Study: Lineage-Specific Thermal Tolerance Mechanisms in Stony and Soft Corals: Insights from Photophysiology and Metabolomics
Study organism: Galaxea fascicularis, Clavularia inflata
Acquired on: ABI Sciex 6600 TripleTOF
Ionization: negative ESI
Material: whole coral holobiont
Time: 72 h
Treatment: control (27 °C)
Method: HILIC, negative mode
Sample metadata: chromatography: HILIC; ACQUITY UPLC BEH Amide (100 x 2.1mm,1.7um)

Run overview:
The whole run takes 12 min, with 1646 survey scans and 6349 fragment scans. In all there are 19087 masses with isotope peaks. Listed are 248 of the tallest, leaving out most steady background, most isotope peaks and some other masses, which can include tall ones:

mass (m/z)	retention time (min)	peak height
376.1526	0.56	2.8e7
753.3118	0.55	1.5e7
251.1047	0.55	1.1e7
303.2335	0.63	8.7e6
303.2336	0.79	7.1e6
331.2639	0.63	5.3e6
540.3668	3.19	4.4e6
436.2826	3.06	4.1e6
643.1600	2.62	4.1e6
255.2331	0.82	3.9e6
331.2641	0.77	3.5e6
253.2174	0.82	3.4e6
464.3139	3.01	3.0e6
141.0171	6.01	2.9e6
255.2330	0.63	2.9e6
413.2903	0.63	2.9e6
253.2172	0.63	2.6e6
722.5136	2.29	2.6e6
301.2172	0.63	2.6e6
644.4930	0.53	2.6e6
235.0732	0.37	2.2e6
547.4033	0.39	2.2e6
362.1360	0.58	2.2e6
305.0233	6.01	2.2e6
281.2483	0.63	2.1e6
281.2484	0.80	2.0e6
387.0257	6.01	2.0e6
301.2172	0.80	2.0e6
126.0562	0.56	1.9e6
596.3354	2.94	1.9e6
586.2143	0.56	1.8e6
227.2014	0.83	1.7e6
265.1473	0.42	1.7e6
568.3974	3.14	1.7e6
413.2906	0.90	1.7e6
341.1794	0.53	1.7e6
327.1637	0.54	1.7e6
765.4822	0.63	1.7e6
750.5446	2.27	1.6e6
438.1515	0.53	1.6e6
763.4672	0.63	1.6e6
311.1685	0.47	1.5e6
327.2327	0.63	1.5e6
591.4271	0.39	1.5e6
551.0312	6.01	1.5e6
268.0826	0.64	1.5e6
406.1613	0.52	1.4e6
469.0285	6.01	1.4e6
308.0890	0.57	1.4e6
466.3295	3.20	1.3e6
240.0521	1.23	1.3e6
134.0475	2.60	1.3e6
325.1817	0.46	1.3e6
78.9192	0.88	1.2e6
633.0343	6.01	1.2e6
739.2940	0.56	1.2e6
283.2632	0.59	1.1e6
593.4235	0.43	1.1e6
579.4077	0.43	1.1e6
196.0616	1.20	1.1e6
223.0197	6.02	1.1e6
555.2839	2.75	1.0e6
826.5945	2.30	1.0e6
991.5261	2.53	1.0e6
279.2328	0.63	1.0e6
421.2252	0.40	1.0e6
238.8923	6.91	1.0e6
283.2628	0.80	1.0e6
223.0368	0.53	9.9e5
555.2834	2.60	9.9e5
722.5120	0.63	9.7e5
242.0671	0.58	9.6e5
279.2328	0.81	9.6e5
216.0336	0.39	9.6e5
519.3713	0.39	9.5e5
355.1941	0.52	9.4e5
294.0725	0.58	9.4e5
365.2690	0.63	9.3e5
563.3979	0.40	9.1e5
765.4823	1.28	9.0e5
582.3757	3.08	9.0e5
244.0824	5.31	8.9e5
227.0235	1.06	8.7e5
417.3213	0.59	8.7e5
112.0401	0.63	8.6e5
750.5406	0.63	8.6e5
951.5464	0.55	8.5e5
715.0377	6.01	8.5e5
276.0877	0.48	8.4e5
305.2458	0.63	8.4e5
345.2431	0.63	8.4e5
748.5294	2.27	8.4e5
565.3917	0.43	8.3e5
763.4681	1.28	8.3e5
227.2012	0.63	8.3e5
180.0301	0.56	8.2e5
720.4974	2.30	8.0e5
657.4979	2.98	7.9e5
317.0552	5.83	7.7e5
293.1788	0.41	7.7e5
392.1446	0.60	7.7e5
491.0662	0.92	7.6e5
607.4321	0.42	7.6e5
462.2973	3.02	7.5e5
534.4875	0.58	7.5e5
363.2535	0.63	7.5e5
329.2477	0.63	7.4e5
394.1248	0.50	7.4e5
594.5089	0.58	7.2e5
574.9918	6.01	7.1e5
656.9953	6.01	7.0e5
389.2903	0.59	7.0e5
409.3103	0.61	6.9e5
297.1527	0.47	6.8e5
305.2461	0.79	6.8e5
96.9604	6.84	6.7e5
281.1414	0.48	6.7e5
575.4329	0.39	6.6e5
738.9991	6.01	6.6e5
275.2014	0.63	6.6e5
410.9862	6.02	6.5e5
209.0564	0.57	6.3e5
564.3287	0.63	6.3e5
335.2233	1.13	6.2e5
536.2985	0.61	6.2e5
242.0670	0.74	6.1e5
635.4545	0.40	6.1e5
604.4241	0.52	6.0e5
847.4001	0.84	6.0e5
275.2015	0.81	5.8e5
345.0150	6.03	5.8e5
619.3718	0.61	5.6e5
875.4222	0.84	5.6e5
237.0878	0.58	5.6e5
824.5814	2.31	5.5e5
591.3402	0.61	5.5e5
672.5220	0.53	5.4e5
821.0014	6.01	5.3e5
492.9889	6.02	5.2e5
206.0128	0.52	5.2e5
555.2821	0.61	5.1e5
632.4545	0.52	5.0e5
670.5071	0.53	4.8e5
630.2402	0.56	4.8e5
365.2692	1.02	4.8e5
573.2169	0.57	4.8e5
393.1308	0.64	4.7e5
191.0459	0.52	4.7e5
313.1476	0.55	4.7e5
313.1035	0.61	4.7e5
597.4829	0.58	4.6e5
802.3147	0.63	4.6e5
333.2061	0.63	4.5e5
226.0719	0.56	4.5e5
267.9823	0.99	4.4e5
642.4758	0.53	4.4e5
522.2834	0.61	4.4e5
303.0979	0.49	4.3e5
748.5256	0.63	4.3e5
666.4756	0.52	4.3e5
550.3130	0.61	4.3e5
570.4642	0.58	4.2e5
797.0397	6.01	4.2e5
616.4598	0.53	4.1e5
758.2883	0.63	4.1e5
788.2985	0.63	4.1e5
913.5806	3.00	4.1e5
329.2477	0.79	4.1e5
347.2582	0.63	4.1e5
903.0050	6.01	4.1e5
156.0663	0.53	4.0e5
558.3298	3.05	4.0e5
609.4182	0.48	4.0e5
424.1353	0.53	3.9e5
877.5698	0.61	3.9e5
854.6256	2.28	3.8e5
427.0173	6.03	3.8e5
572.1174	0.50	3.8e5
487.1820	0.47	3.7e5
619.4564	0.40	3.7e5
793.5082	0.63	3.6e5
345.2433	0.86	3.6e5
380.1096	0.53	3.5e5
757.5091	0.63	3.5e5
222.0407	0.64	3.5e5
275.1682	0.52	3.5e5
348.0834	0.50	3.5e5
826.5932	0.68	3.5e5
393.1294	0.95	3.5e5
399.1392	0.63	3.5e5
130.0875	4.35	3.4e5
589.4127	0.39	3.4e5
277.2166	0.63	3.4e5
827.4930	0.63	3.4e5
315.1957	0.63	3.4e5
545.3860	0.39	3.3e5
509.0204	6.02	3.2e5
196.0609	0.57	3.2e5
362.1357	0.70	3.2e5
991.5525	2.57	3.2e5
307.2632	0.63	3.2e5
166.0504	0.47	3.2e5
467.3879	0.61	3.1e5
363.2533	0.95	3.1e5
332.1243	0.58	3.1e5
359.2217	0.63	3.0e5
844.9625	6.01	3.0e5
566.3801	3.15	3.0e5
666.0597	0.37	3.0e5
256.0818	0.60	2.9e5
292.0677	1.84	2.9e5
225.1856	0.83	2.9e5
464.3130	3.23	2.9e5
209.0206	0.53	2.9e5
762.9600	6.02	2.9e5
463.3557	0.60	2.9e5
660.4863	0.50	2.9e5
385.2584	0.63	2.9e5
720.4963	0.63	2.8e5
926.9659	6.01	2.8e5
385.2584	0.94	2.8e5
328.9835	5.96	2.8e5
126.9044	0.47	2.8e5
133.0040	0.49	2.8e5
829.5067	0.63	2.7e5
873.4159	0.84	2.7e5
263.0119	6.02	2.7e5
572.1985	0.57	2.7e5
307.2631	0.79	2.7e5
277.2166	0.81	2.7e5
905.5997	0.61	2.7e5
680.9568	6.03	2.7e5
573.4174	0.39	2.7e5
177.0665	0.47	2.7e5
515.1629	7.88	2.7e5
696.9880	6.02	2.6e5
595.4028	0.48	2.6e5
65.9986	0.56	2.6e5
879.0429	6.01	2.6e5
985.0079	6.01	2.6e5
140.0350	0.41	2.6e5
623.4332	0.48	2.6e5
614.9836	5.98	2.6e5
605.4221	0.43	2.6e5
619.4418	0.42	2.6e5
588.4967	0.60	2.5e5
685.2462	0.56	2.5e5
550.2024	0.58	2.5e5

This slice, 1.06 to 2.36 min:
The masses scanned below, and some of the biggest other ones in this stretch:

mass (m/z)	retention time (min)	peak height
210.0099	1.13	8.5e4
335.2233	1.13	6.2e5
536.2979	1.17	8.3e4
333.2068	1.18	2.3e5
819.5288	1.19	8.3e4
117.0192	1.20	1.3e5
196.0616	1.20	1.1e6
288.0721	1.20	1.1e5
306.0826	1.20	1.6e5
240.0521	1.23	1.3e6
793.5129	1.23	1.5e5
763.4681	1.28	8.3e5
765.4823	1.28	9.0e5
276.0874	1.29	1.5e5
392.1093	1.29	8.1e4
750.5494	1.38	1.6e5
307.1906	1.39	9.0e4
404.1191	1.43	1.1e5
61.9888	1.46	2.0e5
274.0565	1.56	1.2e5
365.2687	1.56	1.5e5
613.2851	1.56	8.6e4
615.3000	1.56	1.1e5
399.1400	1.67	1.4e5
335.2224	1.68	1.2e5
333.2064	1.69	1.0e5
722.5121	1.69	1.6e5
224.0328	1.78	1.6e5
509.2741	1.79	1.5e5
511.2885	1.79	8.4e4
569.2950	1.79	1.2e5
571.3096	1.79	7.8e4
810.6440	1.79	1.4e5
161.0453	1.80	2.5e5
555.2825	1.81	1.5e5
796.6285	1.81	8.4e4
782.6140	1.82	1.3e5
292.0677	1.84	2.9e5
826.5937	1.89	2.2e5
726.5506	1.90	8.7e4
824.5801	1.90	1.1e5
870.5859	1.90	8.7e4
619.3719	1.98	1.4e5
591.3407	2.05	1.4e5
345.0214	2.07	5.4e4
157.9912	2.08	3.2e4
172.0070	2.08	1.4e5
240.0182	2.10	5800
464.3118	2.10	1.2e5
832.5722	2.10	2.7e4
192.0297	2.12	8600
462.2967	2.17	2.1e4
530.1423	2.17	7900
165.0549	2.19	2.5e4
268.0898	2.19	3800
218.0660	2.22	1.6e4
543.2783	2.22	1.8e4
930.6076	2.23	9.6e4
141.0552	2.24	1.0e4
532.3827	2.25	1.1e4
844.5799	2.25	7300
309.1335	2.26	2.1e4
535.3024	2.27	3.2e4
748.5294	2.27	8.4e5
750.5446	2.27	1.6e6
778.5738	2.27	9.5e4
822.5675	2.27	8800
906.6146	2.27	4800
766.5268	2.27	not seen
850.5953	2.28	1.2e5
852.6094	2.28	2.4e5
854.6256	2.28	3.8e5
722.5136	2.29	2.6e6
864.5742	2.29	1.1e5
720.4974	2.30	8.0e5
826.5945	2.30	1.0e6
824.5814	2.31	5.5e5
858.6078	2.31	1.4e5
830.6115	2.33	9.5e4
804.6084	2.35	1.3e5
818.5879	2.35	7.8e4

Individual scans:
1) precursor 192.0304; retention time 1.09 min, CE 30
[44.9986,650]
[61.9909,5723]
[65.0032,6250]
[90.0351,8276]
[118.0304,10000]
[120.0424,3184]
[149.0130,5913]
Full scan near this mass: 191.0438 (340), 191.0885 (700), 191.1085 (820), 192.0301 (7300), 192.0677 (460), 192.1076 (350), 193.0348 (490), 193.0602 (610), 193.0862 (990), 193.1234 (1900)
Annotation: Assigned product ions: 118.0304 C7H4NO-, 90.0351 C6H4N-. Precursor ion composition C9H6NO4-; no structure assigned.

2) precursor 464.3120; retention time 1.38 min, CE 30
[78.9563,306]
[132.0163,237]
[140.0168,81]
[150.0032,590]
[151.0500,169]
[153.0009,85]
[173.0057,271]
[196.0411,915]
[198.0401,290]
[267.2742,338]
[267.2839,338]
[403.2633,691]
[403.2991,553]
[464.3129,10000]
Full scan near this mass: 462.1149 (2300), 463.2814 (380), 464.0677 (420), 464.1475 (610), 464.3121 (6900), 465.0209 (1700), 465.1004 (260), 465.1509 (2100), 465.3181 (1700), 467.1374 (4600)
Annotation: Ion formula C23H47NO6P-; adduct and structure open. This scan alone may not settle the call.

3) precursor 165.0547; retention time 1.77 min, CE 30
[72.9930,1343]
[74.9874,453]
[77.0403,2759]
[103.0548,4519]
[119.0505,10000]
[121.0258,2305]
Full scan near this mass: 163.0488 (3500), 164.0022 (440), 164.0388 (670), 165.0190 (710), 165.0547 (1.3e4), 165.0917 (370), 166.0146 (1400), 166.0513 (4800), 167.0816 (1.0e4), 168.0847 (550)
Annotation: Neutral losses: CH2O2 (formic acid (or H2O + CO)) to 119.0505. C9H10O3, [M-H]-: 3-phenyllactic acid or an isomer (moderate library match). O=C(O)C(O)Cc1ccccc1

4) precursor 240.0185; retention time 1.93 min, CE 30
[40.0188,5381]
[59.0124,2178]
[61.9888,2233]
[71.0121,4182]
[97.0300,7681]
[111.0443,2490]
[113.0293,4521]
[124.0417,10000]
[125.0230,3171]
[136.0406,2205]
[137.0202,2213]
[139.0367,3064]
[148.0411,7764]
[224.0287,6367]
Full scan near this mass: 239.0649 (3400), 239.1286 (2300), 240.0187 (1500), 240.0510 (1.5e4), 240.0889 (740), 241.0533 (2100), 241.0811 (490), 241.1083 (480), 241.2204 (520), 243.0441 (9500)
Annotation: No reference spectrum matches. No confident formula. Small ions: 59.0124 C2H3O2-, 40.0188 C2H2N-. The spectrum may be mixed.

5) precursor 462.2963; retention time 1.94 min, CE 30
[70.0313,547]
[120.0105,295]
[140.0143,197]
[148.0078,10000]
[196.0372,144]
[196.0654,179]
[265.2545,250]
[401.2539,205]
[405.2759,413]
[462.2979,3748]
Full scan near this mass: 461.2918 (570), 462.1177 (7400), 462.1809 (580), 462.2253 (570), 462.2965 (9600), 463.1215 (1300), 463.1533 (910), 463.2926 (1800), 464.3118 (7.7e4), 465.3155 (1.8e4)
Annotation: C23H45NO6P-; most likely C23H46NO6P as [M-H]-. No structure assigned. (p = 0.92) Likely class: Glycerophospholipids. This scan alone may not settle the call.

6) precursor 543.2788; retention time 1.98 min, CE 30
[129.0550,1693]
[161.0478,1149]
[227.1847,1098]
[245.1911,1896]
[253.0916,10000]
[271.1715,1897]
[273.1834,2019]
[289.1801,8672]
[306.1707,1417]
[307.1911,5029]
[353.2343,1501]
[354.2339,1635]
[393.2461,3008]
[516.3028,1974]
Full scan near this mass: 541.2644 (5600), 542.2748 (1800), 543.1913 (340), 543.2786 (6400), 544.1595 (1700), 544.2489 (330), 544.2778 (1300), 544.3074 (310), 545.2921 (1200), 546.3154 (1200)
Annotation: Fragment formulas: 307.1911 C18H27O4-, 289.1801 C18H25O3-, 273.1834 C18H25O2-, 253.0916 C9H17O8-. Tentative composition C27H43O11-. (p = 0.58)

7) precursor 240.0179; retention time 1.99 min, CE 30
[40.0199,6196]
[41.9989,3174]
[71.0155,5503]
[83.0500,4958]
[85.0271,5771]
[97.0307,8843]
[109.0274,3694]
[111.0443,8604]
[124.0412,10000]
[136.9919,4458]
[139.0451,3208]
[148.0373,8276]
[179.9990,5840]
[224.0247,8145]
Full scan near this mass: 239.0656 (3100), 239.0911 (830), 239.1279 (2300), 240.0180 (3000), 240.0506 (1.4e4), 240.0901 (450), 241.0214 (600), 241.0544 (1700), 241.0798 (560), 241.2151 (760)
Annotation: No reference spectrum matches. No confident formula. Small ions: 97.0307 C5H5O2-, 40.0199 C2H2N-. The spectrum may be mixed.

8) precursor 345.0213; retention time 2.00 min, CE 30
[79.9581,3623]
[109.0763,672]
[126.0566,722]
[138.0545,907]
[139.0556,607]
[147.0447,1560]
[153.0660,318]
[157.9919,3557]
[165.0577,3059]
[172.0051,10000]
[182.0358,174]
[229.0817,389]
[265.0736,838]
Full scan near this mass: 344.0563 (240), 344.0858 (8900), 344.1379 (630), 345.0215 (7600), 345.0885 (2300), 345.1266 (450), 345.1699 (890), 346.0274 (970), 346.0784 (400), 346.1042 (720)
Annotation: The ion at 172.0051 would be the monomer if this is a proton-bound dimer. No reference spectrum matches. Candidate ion formulas, none certain: C12H13N2O6S2-, score 0.64. If right, neutral C12H14N2O6S2, [M-H]-. If C12H13N2O6S2-: assigned product ions: 157.9919 C5H4NO3S-, 147.0447 C9H7O2-, 138.0545 C7H8NO2-.

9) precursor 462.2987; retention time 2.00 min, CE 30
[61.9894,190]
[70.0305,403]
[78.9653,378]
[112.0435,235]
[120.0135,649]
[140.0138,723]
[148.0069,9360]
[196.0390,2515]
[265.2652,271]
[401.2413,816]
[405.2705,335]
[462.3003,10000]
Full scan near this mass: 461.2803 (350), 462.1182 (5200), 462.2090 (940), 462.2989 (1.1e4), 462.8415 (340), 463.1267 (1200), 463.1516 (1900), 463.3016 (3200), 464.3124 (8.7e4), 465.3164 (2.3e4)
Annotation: C23H45NO6P-; most likely C23H46NO6P as [M-H]-. No structure assigned. (p = 0.92) Likely class: Glycerophospholipids. This scan alone may not settle the call.

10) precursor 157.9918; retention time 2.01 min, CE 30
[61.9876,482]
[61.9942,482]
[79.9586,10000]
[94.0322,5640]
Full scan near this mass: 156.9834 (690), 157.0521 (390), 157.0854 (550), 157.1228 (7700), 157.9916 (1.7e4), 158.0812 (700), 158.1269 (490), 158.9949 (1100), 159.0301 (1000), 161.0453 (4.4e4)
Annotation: C5H4NO3S-; most likely C5H5NO3S as [M-H]-. No structure assigned. (p = 0.99).
Ranked candidates for C5H5NO3S [M-H]-: pyridine-3-sulfonic acid, O=S(=O)(O)c1cccnc1 21% | pyridine-2-sulfonic acid, O=S(=O)(O)c1ccccn1 6% | pyridine-4-sulfonic acid, O=S(=O)(O)c1ccncc1 5% | other 68%

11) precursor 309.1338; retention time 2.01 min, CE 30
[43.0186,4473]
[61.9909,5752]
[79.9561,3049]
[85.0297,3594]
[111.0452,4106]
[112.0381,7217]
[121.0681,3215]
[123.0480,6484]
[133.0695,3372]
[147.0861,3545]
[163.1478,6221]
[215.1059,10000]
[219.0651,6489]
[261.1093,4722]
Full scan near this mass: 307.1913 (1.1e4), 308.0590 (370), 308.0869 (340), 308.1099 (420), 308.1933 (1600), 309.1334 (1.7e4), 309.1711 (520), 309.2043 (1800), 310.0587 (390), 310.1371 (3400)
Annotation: Ion formula C16H21O6-; adduct and structure open. (p = 0.95)

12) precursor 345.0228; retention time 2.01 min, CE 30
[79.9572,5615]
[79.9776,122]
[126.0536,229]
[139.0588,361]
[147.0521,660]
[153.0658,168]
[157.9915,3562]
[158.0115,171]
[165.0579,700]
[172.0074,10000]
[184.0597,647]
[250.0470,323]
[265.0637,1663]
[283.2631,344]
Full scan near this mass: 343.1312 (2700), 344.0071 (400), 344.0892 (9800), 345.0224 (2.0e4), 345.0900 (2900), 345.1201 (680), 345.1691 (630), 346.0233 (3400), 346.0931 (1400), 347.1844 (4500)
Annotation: The ion at 172.0074 would be the monomer if this is a proton-bound dimer. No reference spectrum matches. Candidate ion formulas, none certain: C12H13N2O6S2-, score 0.09.

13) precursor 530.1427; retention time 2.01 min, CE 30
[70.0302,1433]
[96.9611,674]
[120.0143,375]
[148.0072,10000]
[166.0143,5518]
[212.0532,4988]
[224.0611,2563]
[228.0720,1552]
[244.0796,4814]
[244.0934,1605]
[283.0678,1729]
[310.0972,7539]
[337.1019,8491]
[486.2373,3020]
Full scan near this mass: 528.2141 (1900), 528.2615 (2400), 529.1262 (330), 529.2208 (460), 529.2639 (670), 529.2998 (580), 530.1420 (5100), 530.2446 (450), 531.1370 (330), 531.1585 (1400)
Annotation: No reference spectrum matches. Candidate ion formulas, none certain: C21H28N3O11S-, score 0.12. Small ions: 70.0302 C3H4NO-.

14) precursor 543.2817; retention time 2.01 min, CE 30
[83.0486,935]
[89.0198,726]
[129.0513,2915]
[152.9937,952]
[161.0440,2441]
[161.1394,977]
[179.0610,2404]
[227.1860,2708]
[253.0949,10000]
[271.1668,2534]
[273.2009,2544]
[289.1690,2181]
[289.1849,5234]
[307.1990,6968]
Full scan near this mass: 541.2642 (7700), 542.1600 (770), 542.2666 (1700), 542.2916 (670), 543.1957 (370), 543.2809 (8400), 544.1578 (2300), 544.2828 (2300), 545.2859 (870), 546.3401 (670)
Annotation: Tentative composition C27H43O11-. This scan alone may not settle the call.

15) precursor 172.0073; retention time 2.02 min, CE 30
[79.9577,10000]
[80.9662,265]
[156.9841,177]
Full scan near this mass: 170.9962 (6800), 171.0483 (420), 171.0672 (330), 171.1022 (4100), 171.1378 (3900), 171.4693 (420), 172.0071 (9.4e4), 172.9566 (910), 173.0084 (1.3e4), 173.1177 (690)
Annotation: C6H6NO3S-; most likely C6H7NO3S as [M-H]-. No structure assigned. (p = 0.98).
Ranked candidates for C6H7NO3S [M-H]-: Metanilic acid, Nc1cccc(S(=O)(=O)O)c1 31% | Sulfanilic acid, Nc1ccc(S(=O)(=O)O)cc1 17% | Aniline-2-sulfonic acid, Nc1ccccc1S(=O)(=O)O 11% | 7-azabicyclo[2.2.1]hepta-2,5-diene-2-sulfonic acid, O=S(=O)(O)C1=CC2C=CC1N2 3% | other 38%

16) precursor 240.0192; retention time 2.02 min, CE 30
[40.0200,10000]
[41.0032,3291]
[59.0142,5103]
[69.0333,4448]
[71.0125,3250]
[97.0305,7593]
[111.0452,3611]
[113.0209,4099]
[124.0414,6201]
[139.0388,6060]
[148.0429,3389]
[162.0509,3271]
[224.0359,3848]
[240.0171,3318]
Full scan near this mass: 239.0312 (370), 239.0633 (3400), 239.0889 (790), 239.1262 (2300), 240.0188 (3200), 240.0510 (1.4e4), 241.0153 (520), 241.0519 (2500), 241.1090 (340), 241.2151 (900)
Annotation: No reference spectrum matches. No confident formula. Small ions: 97.0305 C5H5O2-, 71.0125 C3H3O2-, 59.0142 C2H3O2-, 41.0032 C2HO-, 40.0200 C2H2N-. The spectrum may be mixed.

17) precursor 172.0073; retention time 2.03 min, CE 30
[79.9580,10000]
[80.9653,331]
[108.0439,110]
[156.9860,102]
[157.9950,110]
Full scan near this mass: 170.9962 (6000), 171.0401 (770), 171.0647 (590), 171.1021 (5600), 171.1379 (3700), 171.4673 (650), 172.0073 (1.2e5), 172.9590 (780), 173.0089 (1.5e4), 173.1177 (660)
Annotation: Ion formula C6H6NO3S-; adduct and structure open. (p = 0.98)

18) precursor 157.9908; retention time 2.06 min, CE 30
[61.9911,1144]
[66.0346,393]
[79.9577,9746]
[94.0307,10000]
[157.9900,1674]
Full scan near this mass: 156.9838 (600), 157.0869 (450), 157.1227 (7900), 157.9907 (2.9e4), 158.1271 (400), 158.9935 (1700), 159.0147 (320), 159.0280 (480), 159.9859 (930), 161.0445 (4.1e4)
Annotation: Ion formula C5H4NO3S-; adduct and structure open. (p = 0.99) Likely class: Pyridines and derivatives.

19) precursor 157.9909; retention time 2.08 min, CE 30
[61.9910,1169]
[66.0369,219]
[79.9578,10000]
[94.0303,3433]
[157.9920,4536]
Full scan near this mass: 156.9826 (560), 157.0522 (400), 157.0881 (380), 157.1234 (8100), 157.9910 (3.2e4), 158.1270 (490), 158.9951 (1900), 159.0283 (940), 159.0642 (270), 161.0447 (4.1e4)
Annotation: Ion formula C5H4NO3S-; adduct and structure open. (p = 0.99) Likely class: Pyridines and derivatives.

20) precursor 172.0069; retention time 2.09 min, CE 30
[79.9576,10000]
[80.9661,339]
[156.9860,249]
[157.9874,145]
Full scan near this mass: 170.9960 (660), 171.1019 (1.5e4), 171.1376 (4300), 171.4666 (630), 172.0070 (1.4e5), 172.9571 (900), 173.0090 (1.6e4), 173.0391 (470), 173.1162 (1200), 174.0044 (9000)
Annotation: C6H6NO3S-; most likely C6H7NO3S as [M-H]-. No structure assigned. (p = 0.98).
Ranked candidates for C6H7NO3S [M-H]-: Metanilic acid, Nc1cccc(S(=O)(=O)O)c1 31% | Sulfanilic acid, Nc1ccc(S(=O)(=O)O)cc1 17% | Aniline-2-sulfonic acid, Nc1ccccc1S(=O)(=O)O 11% | 7-azabicyclo[2.2.1]hepta-2,5-diene-2-sulfonic acid, O=S(=O)(O)C1=CC2C=CC1N2 3% | other 38%

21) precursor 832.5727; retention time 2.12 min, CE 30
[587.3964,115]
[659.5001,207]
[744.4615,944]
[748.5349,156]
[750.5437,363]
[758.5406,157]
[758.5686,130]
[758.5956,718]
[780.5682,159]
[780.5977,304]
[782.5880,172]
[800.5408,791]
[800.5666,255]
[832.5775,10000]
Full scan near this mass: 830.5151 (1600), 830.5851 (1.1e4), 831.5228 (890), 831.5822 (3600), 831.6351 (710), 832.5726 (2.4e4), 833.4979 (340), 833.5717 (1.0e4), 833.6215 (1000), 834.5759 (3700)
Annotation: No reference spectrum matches. No confident formula. Precursor loses CH4O to 800.5408, C2H2O3 to 758.5686.

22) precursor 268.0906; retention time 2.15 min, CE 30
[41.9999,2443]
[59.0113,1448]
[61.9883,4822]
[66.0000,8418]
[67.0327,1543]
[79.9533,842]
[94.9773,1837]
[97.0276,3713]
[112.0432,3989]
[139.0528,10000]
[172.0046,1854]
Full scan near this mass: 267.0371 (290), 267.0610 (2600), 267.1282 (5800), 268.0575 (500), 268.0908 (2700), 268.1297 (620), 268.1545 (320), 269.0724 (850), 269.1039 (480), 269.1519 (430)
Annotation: Ion formula C11H14N3O5-; adduct and structure open. (p = 0.93) Likely class: Carboxylic acids and derivatives. This scan alone may not settle the call.

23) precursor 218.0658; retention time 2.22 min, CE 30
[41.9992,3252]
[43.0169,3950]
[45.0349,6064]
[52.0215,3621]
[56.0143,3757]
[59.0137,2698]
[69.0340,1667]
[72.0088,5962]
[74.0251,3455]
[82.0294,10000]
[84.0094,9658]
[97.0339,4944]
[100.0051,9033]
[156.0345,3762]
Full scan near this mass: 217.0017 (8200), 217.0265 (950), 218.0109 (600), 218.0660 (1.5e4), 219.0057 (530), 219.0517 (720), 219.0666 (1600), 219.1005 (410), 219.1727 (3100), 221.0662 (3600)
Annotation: Assigned ions: 100.0051 C3H2NO3-, 84.0094 C3H2NO2-, 82.0294 C4H4NO-, 72.0088 C2H2NO2-, 56.0143 C2H2NO-, 45.0349 C2H5O-. C8H12NO6-; most likely C8H13NO6 as [M-H]-. No structure assigned. (p = 0.87). Likely class: Carboxylic acids and derivatives.
Ranked candidates for C8H13NO6 [M-H]-: CCOC(=O)C(=O)NC(C(=O)O)C(C)O (in silico) 19% | other 81%

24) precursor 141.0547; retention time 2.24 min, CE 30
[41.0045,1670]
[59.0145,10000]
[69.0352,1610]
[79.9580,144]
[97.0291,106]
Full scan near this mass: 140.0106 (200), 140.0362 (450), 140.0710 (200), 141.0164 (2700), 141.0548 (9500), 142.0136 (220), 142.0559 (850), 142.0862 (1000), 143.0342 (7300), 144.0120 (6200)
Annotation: Fragments: 69.0352 C4H5O-, 59.0145 C2H3O2-, 41.0045 C2HO-. C7H9O3-; most likely C7H10O3 as [M-H]-. No structure assigned. (p = 0.87)

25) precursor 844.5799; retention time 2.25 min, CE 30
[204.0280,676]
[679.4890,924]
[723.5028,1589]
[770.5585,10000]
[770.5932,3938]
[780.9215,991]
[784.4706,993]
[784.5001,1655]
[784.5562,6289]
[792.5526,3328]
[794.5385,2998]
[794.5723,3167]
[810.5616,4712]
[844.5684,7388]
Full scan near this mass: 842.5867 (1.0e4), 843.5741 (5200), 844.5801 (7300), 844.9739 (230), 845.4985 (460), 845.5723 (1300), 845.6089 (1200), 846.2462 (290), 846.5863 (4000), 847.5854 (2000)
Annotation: Tentative composition C49H83NO8P-. This ion alone may not settle the call. (p = 0.73)

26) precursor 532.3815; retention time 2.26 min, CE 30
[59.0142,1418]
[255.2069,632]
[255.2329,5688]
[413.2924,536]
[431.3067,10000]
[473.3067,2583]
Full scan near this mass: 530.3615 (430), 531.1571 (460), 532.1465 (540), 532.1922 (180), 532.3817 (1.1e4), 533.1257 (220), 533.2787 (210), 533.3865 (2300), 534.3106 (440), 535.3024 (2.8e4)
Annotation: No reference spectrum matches. Candidate ion formulas, none certain: C28H54NO8-, score 0.28. Precursor loses C3H9N to 473.3067. Small ions: 59.0142 C2H3O2-.

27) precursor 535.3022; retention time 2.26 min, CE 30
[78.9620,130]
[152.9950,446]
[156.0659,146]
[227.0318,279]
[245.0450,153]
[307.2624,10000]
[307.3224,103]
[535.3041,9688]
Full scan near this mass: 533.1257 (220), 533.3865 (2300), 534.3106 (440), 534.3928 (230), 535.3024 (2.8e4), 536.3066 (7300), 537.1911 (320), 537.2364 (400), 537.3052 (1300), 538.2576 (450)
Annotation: Peaks explained: 307.2624 C20H35O2-, 152.9950 C3H6O5P-. Level 3: LPG 20:2 | C26H49O9P | [M-H]-.

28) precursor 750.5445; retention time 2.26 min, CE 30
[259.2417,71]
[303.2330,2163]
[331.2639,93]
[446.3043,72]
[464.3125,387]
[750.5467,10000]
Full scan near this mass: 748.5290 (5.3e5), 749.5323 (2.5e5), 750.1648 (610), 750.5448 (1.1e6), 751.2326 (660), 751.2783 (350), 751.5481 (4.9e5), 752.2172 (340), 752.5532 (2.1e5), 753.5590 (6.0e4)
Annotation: Peaks explained: 464.3125 C23H47NO6P-, 331.2639 C22H35O2-, 303.2330 C20H31O2-. C43H77NO7P-; most likely C43H78NO7P as [M-H]-. No structure assigned. (p = 0.98) Likely class: Glycerophospholipids.

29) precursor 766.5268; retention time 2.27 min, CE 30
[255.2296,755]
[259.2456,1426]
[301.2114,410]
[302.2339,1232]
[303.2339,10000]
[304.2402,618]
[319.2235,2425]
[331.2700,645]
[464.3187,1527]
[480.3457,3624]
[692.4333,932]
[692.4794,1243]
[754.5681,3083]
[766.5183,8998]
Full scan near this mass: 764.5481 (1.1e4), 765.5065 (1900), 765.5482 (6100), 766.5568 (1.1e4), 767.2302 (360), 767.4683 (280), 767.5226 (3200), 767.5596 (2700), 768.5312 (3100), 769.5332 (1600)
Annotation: Tentatively the lipid PE 38:5 (C43H76NO8P, [M-H]-). The selected precursor is its M+2 isotope peak. (p = 0.57)

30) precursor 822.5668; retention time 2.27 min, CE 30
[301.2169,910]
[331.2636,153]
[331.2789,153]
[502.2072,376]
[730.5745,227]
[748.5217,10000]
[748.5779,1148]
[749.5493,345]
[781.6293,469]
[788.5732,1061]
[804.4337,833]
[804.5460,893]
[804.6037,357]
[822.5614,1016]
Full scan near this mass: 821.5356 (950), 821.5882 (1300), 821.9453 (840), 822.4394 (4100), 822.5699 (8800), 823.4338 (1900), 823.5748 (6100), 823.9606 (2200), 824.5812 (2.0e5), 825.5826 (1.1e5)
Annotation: Tentative composition C46H81NO9P-. This ion alone may not settle the call. (p = 0.64)

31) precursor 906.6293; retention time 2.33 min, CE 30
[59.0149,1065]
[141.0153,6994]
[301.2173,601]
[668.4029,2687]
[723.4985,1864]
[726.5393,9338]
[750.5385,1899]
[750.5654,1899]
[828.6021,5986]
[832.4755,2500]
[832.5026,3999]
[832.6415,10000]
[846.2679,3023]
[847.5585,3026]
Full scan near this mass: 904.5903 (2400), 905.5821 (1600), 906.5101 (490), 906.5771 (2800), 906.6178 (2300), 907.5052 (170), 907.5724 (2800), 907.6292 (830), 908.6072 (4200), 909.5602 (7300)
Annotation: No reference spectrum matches. No confident formula. Precursor loses C3H9N to 847.5585. Small ions: 59.0149 C2H3O2-.

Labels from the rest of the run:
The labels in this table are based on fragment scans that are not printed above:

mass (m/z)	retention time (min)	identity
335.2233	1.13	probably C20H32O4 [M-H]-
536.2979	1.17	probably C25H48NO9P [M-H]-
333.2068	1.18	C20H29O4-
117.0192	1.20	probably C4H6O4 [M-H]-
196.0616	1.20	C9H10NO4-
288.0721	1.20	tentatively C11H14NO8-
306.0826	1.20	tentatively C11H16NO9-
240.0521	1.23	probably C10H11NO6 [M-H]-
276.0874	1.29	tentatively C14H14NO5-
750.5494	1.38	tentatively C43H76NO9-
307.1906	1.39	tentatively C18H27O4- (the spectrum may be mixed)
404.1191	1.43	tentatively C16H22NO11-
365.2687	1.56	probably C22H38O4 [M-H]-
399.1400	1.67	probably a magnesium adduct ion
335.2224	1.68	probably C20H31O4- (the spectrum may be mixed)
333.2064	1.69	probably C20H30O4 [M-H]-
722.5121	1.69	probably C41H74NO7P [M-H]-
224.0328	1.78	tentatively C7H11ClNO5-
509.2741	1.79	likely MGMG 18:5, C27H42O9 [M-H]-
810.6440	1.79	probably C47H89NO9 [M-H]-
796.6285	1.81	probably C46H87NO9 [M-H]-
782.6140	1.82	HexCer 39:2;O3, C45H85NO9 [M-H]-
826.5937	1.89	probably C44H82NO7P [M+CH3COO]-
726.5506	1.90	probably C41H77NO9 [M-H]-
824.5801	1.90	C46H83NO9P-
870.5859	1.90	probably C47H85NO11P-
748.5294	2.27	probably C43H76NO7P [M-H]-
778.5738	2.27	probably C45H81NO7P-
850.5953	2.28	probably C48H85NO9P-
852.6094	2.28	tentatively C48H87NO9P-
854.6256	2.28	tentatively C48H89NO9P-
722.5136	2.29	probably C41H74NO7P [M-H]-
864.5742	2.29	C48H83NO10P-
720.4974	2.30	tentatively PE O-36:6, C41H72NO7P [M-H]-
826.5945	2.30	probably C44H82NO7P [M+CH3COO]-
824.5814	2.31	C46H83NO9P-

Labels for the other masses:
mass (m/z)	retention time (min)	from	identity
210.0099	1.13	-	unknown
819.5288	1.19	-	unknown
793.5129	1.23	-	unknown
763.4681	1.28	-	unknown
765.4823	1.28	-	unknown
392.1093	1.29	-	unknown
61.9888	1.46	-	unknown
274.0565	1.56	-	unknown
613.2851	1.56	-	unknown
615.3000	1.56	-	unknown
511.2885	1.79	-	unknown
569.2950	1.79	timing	probably [M+CH3COO]- of the molecule that gives 509.2741 (likely MGMG 18:5)
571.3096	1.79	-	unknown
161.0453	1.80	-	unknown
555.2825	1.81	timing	probably [M+HCOO]- of the molecule that gives 509.2741 (likely MGMG 18:5)
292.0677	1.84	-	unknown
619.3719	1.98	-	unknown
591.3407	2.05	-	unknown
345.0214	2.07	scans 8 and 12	unknown
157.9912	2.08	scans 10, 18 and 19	probably C5H5NO3S [M-H]-
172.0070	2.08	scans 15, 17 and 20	probably C6H7NO3S [M-H]-
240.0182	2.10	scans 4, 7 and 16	unknown
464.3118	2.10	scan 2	probably C23H47NO6P-
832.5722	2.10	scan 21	unknown
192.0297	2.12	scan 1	C9H6NO4-
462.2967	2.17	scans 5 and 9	probably C23H46NO6P [M-H]-
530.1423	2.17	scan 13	unknown
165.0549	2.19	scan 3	tentatively 3-phenyllactic acid or an isomer, C9H10O3 [M-H]-
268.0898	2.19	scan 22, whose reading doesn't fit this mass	unknown
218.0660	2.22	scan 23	probably C8H13NO6 [M-H]-
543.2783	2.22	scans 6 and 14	tentatively C27H43O11-
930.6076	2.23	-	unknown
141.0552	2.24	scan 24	probably C7H10O3 [M-H]-
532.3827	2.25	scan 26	unknown
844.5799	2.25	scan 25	tentatively C49H83NO8P-
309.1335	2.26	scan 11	C16H21O6-
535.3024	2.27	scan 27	LPG 20:2, C26H49O9P [M-H]-
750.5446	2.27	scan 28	probably C43H78NO7P [M-H]-
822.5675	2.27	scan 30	tentatively C46H81NO9P-
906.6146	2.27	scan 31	unknown
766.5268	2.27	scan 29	perhaps an isotope peak of C43H75NO8P- (not in the survey scan, so doubtful)
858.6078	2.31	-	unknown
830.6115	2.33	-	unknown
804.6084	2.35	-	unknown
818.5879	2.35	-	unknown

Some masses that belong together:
- At 1.79 min, 3 masses probably come from one molecule, likely MGMG 18:5 (C27H42O9): 509.2741 [M-H]-, 555.2825 [M+HCOO]- and 569.2950 [M+CH3COO]-.